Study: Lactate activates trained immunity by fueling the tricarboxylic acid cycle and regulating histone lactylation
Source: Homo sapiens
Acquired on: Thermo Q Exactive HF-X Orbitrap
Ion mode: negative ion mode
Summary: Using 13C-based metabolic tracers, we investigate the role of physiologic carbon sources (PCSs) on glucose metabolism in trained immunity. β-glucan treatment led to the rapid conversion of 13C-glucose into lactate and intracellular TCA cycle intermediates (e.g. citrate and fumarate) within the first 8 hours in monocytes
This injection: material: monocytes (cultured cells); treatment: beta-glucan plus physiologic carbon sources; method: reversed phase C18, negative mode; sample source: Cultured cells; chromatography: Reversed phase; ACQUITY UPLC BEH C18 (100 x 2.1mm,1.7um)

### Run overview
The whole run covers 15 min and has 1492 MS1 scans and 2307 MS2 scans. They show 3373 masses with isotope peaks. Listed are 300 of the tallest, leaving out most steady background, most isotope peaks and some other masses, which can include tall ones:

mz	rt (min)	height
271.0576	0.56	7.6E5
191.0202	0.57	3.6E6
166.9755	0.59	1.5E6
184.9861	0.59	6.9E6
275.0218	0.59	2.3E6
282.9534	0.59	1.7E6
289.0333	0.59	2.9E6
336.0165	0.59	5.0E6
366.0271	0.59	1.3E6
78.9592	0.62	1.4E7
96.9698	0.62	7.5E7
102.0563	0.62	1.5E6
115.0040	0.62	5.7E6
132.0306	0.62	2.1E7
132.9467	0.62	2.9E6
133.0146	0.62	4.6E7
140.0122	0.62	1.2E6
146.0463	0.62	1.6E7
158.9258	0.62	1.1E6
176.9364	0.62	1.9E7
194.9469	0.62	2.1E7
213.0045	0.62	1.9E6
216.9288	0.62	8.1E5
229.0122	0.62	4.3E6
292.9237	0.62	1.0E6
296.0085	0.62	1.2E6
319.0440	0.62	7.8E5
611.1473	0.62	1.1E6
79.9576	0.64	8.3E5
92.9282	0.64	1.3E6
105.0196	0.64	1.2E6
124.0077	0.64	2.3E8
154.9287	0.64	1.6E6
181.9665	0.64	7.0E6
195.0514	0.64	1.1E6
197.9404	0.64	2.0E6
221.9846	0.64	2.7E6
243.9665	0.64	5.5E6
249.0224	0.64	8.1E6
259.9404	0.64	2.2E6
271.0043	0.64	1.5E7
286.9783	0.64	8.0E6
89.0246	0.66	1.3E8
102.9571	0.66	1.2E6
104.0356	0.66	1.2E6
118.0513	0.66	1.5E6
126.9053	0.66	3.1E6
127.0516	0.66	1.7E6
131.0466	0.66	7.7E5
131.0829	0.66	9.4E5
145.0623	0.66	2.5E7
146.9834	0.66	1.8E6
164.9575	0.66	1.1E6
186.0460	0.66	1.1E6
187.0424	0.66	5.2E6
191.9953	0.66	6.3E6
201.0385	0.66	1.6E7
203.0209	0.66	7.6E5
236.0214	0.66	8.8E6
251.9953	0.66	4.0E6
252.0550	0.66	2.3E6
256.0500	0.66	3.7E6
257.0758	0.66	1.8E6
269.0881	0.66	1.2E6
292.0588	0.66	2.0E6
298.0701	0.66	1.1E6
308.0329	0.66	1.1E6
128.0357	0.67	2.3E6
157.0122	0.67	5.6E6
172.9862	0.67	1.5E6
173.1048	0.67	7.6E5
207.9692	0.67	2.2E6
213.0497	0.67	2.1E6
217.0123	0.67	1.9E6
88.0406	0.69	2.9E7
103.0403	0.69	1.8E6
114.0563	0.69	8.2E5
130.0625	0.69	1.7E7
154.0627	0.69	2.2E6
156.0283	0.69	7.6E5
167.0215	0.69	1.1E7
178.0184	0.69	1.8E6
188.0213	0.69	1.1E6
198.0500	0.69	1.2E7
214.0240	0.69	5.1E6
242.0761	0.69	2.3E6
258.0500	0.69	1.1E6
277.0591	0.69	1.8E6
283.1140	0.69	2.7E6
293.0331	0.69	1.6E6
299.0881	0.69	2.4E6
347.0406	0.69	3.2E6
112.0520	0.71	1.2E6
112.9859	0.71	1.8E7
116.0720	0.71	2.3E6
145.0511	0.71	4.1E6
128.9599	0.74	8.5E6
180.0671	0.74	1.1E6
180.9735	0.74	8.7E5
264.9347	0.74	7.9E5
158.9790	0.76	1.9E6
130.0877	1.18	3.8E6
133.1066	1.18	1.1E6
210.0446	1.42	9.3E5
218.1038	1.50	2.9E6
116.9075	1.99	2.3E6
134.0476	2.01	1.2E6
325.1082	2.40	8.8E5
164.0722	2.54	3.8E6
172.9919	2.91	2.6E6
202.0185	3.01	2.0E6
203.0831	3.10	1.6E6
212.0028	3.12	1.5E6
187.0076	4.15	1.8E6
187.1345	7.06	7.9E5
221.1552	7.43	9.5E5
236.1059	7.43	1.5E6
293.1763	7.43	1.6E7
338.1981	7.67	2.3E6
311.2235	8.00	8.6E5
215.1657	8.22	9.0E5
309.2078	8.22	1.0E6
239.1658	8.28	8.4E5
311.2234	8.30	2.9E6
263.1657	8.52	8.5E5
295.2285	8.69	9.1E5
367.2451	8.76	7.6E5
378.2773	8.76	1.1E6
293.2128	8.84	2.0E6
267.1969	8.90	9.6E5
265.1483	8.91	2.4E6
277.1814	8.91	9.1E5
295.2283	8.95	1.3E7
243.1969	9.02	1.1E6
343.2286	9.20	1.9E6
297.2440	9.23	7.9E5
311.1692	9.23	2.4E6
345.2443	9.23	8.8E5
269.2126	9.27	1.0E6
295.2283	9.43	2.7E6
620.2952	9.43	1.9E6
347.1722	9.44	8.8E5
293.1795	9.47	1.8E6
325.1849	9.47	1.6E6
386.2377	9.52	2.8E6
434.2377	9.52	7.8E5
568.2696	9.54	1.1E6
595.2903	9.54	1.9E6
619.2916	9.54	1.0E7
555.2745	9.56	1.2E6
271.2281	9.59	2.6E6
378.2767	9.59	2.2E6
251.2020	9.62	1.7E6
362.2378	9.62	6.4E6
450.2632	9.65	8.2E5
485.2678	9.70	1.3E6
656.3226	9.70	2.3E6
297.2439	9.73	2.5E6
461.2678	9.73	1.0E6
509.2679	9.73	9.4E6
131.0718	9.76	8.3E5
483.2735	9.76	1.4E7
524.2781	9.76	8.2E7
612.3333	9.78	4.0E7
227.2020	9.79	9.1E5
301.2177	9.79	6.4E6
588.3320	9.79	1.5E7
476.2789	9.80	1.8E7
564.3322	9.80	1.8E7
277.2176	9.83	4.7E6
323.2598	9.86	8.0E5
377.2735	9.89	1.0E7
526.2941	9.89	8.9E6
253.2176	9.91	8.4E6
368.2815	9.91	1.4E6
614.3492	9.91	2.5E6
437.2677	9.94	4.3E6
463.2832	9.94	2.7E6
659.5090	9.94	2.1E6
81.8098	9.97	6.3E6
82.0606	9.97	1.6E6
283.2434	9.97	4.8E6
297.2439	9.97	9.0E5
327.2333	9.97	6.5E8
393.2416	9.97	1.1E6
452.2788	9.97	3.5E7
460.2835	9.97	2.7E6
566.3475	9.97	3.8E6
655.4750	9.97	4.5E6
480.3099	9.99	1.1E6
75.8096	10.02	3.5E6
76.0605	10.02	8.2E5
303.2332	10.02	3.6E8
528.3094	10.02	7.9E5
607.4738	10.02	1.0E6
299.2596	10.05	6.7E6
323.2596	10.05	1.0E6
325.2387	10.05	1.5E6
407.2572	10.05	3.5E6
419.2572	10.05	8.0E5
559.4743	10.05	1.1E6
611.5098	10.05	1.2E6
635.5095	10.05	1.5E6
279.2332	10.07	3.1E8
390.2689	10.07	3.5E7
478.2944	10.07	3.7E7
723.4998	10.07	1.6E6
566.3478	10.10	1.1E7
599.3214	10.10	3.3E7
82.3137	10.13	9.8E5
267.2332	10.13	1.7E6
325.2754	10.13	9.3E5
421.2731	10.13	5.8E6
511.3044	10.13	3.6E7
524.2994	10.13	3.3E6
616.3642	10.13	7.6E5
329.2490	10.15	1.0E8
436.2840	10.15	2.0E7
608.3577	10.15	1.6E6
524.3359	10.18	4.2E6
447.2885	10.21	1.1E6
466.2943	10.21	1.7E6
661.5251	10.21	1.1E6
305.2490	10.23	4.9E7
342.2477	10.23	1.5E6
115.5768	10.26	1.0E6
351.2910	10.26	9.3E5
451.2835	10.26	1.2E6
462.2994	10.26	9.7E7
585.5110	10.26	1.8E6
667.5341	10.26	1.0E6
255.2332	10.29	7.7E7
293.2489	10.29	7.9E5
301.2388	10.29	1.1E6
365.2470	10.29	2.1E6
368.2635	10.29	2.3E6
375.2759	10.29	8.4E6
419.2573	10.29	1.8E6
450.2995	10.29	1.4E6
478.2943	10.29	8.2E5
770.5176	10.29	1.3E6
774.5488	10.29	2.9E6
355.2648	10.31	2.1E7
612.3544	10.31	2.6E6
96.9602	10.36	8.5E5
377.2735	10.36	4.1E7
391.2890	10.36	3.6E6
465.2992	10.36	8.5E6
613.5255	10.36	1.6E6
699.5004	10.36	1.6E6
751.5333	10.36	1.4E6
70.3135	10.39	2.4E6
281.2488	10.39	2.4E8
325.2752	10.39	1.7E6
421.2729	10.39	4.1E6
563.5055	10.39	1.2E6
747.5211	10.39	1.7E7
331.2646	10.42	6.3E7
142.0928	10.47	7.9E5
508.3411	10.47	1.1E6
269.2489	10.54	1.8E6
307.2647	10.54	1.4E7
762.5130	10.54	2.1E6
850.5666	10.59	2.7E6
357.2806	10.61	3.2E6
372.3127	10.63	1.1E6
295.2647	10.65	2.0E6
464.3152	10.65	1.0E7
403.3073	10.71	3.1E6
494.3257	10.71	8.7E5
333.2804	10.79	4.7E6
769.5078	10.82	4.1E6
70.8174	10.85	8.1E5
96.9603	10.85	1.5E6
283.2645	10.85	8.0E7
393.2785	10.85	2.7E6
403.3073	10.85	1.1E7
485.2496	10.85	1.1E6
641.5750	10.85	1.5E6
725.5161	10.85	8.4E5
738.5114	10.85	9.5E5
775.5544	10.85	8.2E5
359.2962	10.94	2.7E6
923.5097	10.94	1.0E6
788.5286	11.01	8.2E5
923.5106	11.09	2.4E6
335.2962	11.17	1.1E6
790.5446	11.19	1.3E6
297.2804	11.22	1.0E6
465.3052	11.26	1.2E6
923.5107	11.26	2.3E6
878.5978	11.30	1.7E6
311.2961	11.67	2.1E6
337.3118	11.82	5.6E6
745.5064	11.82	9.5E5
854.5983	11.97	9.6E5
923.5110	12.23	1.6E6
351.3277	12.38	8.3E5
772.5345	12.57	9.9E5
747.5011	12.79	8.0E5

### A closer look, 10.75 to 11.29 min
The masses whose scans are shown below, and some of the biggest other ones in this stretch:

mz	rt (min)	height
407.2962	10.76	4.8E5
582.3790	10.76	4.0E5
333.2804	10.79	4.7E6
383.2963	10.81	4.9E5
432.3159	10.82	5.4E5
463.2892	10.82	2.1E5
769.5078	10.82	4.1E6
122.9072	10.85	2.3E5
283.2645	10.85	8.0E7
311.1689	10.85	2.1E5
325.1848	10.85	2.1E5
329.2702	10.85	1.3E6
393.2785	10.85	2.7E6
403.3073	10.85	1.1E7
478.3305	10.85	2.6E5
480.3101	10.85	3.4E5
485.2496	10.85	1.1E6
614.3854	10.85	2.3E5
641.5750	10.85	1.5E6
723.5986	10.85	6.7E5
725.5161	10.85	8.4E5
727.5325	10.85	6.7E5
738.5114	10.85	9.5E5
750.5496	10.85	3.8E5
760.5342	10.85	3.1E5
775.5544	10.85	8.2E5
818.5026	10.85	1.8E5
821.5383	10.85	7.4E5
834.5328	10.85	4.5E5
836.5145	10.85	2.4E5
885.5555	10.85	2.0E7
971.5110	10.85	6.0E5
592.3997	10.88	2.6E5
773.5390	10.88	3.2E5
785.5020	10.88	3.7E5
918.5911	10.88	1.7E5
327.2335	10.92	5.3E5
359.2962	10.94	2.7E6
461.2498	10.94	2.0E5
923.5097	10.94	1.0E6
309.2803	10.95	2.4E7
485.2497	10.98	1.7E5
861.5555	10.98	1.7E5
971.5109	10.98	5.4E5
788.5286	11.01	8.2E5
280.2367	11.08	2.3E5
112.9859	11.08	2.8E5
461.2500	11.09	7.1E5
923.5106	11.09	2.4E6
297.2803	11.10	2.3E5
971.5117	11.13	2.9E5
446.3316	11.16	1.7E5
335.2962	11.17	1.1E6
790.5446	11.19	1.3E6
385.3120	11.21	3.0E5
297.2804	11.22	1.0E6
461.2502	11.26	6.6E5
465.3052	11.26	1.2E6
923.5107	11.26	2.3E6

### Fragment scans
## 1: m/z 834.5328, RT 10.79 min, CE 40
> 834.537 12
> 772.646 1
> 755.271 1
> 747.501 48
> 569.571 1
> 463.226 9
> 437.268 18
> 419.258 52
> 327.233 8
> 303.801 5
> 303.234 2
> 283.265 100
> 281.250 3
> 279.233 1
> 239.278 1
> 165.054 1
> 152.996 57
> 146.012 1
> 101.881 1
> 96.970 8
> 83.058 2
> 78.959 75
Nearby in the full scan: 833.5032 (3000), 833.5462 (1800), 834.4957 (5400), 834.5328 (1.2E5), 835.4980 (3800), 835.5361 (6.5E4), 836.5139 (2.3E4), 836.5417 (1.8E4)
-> Level 3: PS 18:0_22:6 | C46H78NO10P | [M-H]-. Chain lengths come from the fragments; sn-positions and double-bond positions are open.
Assigned peaks:
- m/z 78.959 O3P-
- m/z 96.970 H2O4P-
- m/z 152.996 C3H6O5P-
- m/z 283.265 C18H35O2-
- m/z 463.226 C25H36O6P-
- m/z 834.537 C46H77NO10P- precursor

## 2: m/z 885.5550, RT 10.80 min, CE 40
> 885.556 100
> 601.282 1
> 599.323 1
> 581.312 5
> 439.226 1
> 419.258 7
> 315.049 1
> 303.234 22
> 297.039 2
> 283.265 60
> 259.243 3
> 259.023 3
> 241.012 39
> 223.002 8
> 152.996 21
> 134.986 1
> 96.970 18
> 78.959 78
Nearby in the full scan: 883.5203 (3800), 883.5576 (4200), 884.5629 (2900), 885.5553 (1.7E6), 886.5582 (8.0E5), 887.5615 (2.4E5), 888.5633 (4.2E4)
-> Level 3: PI 18:0_20:4 | C47H83O13P | [M-H]-.
Assigned peaks:
- m/z 78.959 O3P-
- m/z 96.970 H2O4P-
- m/z 152.996 C3H6O5P-
- m/z 223.002 C6H8O7P-
- m/z 241.012 C6H10O8P-
- m/z 283.265 C18H35O2-
- m/z 303.234 C20H31O2-
- m/z 581.312 C27H50O11P-
- m/z 885.556 C47H82O13P- precursor

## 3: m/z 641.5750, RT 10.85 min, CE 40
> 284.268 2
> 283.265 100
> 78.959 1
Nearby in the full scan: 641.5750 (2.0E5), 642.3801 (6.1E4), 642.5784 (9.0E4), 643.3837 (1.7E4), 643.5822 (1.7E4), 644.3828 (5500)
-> Tentative composition C39H77O6-.
Assigned peaks:
- m/z 283.265 C18H35O2-

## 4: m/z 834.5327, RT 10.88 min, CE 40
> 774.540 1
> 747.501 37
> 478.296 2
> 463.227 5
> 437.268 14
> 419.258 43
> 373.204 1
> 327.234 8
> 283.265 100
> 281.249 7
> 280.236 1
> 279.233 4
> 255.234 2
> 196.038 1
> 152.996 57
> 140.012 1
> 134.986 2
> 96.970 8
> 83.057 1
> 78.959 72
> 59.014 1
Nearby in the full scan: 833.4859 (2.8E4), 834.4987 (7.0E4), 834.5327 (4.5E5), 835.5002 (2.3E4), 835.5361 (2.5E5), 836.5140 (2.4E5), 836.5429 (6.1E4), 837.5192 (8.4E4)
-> Lipid: PS 18:0_22:6 (C46H78NO10P, [M-H]-).
Assigned peaks:
- m/z 78.959 O3P-
- m/z 96.970 H2O4P-
- m/z 152.996 C3H6O5P-
- m/z 279.233 C18H31O2-
- m/z 281.249 C18H33O2-
- m/z 283.265 C18H35O2-
- m/z 463.227 C25H36O6P-

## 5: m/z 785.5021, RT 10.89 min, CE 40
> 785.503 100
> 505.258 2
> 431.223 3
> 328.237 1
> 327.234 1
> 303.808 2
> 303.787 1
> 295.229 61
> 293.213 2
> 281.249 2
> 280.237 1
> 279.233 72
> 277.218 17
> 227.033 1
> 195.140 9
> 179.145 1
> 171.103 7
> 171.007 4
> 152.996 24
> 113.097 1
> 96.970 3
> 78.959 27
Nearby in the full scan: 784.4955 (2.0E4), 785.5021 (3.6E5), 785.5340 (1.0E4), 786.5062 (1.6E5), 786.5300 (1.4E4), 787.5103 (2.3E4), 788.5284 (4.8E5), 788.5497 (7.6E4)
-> Tentative composition C42H74O11P-.
Assigned peaks:
- m/z 78.959 O3P-
- m/z 152.996 C3H6O5P-
- m/z 171.007 C3H8O6P-
- m/z 171.103 C9H15O3-
- m/z 195.140 C12H19O2-
- m/z 277.218 C18H29O2-
- m/z 279.233 C18H31O2-
- m/z 295.229 C18H31O3-
- m/z 785.503 C42H74O11P- precursor

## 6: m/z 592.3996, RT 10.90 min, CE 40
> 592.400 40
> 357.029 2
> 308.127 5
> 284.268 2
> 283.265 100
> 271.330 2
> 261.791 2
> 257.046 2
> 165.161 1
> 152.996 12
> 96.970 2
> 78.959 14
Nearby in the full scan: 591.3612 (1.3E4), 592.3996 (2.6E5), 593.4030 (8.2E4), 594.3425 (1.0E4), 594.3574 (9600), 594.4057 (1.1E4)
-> Tentative composition C30H59NO8P-. Likely class: Glycerophospholipids.
Assigned peaks:
- m/z 78.959 O3P-
- m/z 152.996 C3H6O5P-
- m/z 283.265 C18H35O2-
- m/z 308.127 C12H23NO6P-
- m/z 592.400 C30H59NO8P- precursor

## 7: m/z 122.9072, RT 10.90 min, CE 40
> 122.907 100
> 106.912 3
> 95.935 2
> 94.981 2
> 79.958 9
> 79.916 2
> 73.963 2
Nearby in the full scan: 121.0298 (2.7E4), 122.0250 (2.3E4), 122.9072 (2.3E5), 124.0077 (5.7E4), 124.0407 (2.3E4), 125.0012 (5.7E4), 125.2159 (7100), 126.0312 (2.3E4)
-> Reads as inorganic or metal-containing ion.

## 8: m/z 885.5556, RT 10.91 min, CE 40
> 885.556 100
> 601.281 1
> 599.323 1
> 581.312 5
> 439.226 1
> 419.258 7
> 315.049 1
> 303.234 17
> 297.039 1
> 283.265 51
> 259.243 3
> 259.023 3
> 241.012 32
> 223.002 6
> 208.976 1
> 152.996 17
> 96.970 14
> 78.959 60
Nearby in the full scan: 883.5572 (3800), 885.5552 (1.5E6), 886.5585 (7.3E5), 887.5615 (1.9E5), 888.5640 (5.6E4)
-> The fragments point to phosphatidylinositol: PI 18:0_20:4, C47H83O13P, [M-H]-. Chain lengths come from the fragments; sn-positions and double-bond positions are open.
Assigned peaks:
- m/z 78.959 O3P-
- m/z 96.970 H2O4P-
- m/z 152.996 C3H6O5P-
- m/z 223.002 C6H8O7P-
- m/z 241.012 C6H10O8P-
- m/z 259.023 C6H12O9P-
- m/z 259.243 C19H31-
- m/z 283.265 C18H35O2-
- m/z 303.234 C20H31O2-
- m/z 581.312 C27H50O11P-
- m/z 885.556 C47H82O13P- precursor

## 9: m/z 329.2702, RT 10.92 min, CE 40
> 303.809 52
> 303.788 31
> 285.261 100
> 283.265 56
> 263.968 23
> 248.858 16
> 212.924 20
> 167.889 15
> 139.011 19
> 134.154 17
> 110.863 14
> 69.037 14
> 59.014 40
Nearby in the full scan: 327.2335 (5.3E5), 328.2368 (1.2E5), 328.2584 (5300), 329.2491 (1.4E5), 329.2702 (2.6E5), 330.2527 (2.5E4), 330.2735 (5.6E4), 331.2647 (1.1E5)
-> Tentative composition C19H37O4-.

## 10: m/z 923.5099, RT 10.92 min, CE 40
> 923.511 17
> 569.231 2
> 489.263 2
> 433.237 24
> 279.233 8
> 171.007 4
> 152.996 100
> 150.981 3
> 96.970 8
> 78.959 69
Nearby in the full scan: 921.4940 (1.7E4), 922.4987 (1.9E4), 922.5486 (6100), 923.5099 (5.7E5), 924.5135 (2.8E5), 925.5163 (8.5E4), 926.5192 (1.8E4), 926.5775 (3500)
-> C45H82O15P2, [M-H]-: *OCC(O)COP(=O)(O)OCC(O)COP(=O)(O)OCC(O)CO* with * = 2 chains, 36:4 in total or an isomer (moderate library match).
Assigned peaks:
- m/z 78.959 O3P-
- m/z 152.996 C3H6O5P-
- m/z 171.007 C3H8O6P-
- m/z 279.233 C18H31O2-
- m/z 923.511 C45H81O15P2- precursor

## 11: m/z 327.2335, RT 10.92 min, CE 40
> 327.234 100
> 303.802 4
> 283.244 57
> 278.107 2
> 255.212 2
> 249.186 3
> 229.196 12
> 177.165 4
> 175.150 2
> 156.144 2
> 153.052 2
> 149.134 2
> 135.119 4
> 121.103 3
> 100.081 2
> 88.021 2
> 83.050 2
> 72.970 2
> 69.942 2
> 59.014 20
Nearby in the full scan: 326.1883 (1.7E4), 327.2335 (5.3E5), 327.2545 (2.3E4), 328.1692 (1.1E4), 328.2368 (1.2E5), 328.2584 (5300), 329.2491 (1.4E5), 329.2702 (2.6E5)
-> Lipid FA 22:6 (C22H32O2, [M-H]-); chains and positions are not fixed.
Assigned peaks:
- m/z 59.014 C2H3O2-
- m/z 121.103 C9H13-
- m/z 135.119 C10H15-
- m/z 149.134 C11H17-
- m/z 177.165 C13H21-
- m/z 229.196 C17H25- (loss of C5H6O2)
- m/z 249.186 C16H25O2- (loss of C6H6)
- m/z 255.212 C19H27- (loss of C3H4O2)
- m/z 283.244 C21H31- (loss of CO2)
- m/z 327.234 C22H31O2- precursor

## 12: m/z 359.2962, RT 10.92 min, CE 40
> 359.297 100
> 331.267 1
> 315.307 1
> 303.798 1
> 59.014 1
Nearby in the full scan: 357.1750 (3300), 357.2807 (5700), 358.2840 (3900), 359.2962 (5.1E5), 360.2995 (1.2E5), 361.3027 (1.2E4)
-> A weak lead: FA 24:4, C24H40O2, [M-H]-.
Assigned peaks:
- m/z 59.014 C2H3O2-
- m/z 315.307 C23H39- (loss of CO2)
- m/z 331.267 C22H35O2- (loss of C2H4)
- m/z 359.297 C24H39O2- precursor

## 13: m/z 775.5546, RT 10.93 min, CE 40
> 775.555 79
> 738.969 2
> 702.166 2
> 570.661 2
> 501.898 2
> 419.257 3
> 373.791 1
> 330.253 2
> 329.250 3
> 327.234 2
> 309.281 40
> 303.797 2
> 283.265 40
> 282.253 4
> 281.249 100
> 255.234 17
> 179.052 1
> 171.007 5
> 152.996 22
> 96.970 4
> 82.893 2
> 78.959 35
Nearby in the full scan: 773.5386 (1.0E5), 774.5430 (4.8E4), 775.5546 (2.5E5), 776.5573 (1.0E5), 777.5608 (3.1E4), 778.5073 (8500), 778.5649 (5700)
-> PG 36:1, C42H81O10P, [M-H]-; phosphatidylglycerol (or its isomer BMP) by its class-specific fragments. Only the total of carbons and double bonds is known.
Assigned peaks:
- m/z 78.959 O3P-
- m/z 152.996 C3H6O5P-
- m/z 171.007 C3H8O6P-
- m/z 255.234 C16H31O2-
- m/z 281.249 C18H33O2-
- m/z 283.265 C18H35O2-
- m/z 309.281 C20H37O2-
- m/z 775.555 C42H80O10P- precursor

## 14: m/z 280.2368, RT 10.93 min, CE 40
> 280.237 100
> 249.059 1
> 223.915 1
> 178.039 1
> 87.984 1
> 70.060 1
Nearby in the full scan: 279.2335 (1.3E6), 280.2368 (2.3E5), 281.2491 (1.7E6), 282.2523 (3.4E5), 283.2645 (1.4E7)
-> Composition C18H31O2-; not identified further. The selected precursor is its M+1 isotope peak.

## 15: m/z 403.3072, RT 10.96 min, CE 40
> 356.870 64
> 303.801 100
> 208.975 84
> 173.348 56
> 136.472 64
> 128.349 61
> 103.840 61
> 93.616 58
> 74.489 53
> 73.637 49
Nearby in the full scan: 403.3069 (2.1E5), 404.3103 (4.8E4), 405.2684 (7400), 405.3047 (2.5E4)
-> Tentative composition C22H43O6-. Much of the strong signal is not assigned to this ion.

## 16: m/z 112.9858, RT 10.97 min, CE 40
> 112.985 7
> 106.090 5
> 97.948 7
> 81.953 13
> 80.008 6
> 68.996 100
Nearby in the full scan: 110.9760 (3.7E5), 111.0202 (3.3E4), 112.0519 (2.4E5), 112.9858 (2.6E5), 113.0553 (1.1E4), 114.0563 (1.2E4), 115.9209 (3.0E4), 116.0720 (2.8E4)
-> [M-H]- of C2HF3O2, probably Trifluoroacetic acid, O=C(O)C(F)(F)F. This scan alone may not settle the call.
Ranked candidates for C2HF3O2 [M-H]-:
- Trifluoroacetic acid, O=C(O)C(F)(F)F: 0.78
- other: 0.22
Assigned peaks:
- m/z 68.996 CF3- (loss of CO2)
- m/z 112.985 C2F3O2- precursor

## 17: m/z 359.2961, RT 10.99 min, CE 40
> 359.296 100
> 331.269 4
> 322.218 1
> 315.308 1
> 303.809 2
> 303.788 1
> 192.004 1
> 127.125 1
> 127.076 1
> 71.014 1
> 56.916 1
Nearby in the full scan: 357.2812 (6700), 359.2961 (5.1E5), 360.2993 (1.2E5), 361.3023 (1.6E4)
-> Mass differences fit CO2 to 315.308.

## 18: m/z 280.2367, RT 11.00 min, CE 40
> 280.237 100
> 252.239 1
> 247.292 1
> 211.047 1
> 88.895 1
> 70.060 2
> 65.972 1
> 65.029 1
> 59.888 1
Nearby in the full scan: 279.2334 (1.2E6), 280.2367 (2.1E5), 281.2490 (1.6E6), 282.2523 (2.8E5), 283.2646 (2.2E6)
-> Tentative composition C18H31O2-. The selected precursor is its M+1 isotope peak.

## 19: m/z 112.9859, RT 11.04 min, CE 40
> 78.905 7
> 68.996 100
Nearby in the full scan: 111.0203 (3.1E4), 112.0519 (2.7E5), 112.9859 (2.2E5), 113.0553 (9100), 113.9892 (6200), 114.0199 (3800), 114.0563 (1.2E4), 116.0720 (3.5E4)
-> [M-H]- of C2HF3O2; best candidate, uncertain: Trifluoroacetic acid, O=C(O)C(F)(F)F. This scan alone may not settle the call.
Ranked candidates for C2HF3O2 [M-H]-:
- Trifluoroacetic acid, O=C(O)C(F)(F)F: 0.51
- 2,2-difluoro-2-hydroxyacetyl fluoride, O=C(F)C(O)(F)F: 0.09
- 3,3,4-trifluorodioxetane, FC1OOC1(F)F: 0.04
- other: 0.36
Assigned peaks:
- m/z 68.996 CF3- (loss of CO2)

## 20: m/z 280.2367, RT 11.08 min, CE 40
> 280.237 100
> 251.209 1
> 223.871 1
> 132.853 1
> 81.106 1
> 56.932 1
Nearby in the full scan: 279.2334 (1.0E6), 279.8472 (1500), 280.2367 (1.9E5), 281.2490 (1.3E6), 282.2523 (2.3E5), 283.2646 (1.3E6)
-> Tentative composition C18H31O2-. The selected precursor is its M+1 isotope peak.

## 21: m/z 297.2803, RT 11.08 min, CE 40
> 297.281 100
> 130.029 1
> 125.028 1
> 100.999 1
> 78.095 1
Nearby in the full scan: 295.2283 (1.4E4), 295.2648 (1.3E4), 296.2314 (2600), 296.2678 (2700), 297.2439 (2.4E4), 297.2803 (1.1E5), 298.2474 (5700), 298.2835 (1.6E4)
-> Tentative composition C19H37O2-.

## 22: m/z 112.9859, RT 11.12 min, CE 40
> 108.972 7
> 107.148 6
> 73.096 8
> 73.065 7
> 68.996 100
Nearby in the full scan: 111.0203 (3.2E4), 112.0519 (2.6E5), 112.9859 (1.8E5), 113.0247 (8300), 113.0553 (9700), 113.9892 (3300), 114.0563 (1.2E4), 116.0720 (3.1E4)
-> [M-H]- of C2HF3O2; best candidate, uncertain: Trifluoroacetic acid, O=C(O)C(F)(F)F.
Ranked candidates for C2HF3O2 [M-H]-:
- Trifluoroacetic acid, O=C(O)C(F)(F)F: 0.56
- 2,2-difluoro-2-hydroxyacetyl fluoride, O=C(F)C(O)(F)F: 0.10
- 3,3,4-trifluorodioxetane, FC1OOC1(F)F: 0.04
- other: 0.30
Assigned peaks:
- m/z 68.996 CF3- (loss of CO2)

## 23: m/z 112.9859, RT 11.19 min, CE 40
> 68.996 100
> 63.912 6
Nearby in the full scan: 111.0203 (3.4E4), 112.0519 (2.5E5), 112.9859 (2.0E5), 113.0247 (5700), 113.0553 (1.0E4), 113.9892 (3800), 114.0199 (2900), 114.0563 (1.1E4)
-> [M-H]- of C2HF3O2; best candidate, uncertain: Trifluoroacetic acid, O=C(O)C(F)(F)F. This scan alone may not settle the call.
Ranked candidates for C2HF3O2 [M-H]-:
- Trifluoroacetic acid, O=C(O)C(F)(F)F: 0.51
- 2,2-difluoro-2-hydroxyacetyl fluoride, O=C(F)C(O)(F)F: 0.09
- 3,3,4-trifluorodioxetane, FC1OOC1(F)F: 0.04
- other: 0.36
Assigned peaks:
- m/z 68.996 CF3- (loss of CO2)

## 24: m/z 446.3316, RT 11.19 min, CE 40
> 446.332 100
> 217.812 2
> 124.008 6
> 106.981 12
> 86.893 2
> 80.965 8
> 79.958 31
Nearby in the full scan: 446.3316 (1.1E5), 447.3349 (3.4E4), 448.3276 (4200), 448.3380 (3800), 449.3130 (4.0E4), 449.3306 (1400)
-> Likely N-docosanoyltaurine, CCCCCCCCCCCCCCCCCCCCCC(=O)NCCS(=O)(=O)O or a close isomer (C24H49NO4S, [M-H]-).
Assigned peaks:
- m/z 80.965 HO3S-
- m/z 106.981 C2H3O3S-
- m/z 124.008 C2H6NO3S-
- m/z 446.332 C24H48NO4S- precursor

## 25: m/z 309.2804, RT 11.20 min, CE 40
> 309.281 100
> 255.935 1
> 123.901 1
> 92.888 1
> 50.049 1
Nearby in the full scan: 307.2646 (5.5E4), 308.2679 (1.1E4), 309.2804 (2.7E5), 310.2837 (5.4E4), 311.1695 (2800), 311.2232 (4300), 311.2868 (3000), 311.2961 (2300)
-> Tentative composition C20H37O2-.

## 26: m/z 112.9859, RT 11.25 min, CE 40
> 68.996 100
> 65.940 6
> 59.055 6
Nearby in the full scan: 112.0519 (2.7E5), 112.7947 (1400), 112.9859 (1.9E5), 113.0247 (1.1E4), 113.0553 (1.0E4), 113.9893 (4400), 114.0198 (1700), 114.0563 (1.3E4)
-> [M-H]- of C2HF3O2; best candidate, uncertain: Trifluoroacetic acid, O=C(O)C(F)(F)F.
Ranked candidates for C2HF3O2 [M-H]-:
- Trifluoroacetic acid, O=C(O)C(F)(F)F: 0.56
- 2,2-difluoro-2-hydroxyacetyl fluoride, O=C(F)C(O)(F)F: 0.09
- 3,3,4-trifluorodioxetane, FC1OOC1(F)F: 0.04
- other: 0.31
Assigned peaks:
- m/z 68.996 CF3- (loss of CO2)

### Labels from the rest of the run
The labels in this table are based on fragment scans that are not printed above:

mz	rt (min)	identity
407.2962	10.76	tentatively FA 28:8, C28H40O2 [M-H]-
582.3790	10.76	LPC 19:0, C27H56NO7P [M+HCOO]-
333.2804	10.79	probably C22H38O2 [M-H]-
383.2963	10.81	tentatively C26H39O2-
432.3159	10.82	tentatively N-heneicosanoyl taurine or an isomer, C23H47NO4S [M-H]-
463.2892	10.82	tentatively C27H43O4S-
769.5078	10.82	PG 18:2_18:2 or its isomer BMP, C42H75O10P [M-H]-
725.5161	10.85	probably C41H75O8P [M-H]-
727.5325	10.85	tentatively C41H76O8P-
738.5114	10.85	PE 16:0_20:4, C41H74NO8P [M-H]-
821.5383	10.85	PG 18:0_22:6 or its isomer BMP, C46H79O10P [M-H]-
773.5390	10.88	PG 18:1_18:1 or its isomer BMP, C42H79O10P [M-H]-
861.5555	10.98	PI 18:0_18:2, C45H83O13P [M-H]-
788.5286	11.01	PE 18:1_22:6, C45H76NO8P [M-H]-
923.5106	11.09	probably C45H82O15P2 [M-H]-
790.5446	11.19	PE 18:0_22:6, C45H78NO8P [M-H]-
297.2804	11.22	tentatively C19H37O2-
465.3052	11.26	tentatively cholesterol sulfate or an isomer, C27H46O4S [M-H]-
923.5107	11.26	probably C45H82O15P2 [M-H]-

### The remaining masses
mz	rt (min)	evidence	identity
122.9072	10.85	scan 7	probably an inorganic or metal-containing ion
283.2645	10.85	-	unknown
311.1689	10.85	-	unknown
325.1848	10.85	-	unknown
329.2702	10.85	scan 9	tentatively C19H37O4-
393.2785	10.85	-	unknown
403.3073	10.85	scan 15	tentatively C22H43O6- (the spectrum may be mixed)
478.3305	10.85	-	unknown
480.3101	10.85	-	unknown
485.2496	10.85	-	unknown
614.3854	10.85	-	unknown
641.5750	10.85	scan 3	tentatively C39H77O6-
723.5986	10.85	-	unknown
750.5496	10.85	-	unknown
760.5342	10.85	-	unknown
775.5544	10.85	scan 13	PG 36:1 or its isomer BMP, C42H81O10P [M-H]-
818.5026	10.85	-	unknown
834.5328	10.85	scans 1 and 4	PS 18:0_22:6, C46H78NO10P [M-H]-
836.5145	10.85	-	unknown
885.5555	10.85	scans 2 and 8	PI 18:0_20:4, C47H83O13P [M-H]-
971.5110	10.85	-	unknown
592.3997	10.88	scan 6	tentatively C30H59NO8P-
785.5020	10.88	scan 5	tentatively C42H74O11P-
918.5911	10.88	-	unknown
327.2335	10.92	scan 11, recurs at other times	FA 22:6, C22H32O2 [M-H]- (perhaps background, or a peak's tail)
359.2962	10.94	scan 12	tentatively FA 24:4, C24H40O2 [M-H]-
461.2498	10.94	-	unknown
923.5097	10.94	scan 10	probably C45H82O15P2 [M-H]-
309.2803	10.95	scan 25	tentatively C20H37O2-
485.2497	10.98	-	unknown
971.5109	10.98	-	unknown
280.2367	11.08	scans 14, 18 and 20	perhaps an isotope peak of C18H31O2-
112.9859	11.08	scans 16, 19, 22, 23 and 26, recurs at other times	likely Trifluoroacetic acid, C2HF3O2 [M-H]-, usually a lab contaminant (perhaps background, or a peak's tail)
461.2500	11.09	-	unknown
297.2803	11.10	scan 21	tentatively C19H37O2-
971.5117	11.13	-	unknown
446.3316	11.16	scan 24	likely N-docosanoyltaurine or an isomer, C24H49NO4S [M-H]-
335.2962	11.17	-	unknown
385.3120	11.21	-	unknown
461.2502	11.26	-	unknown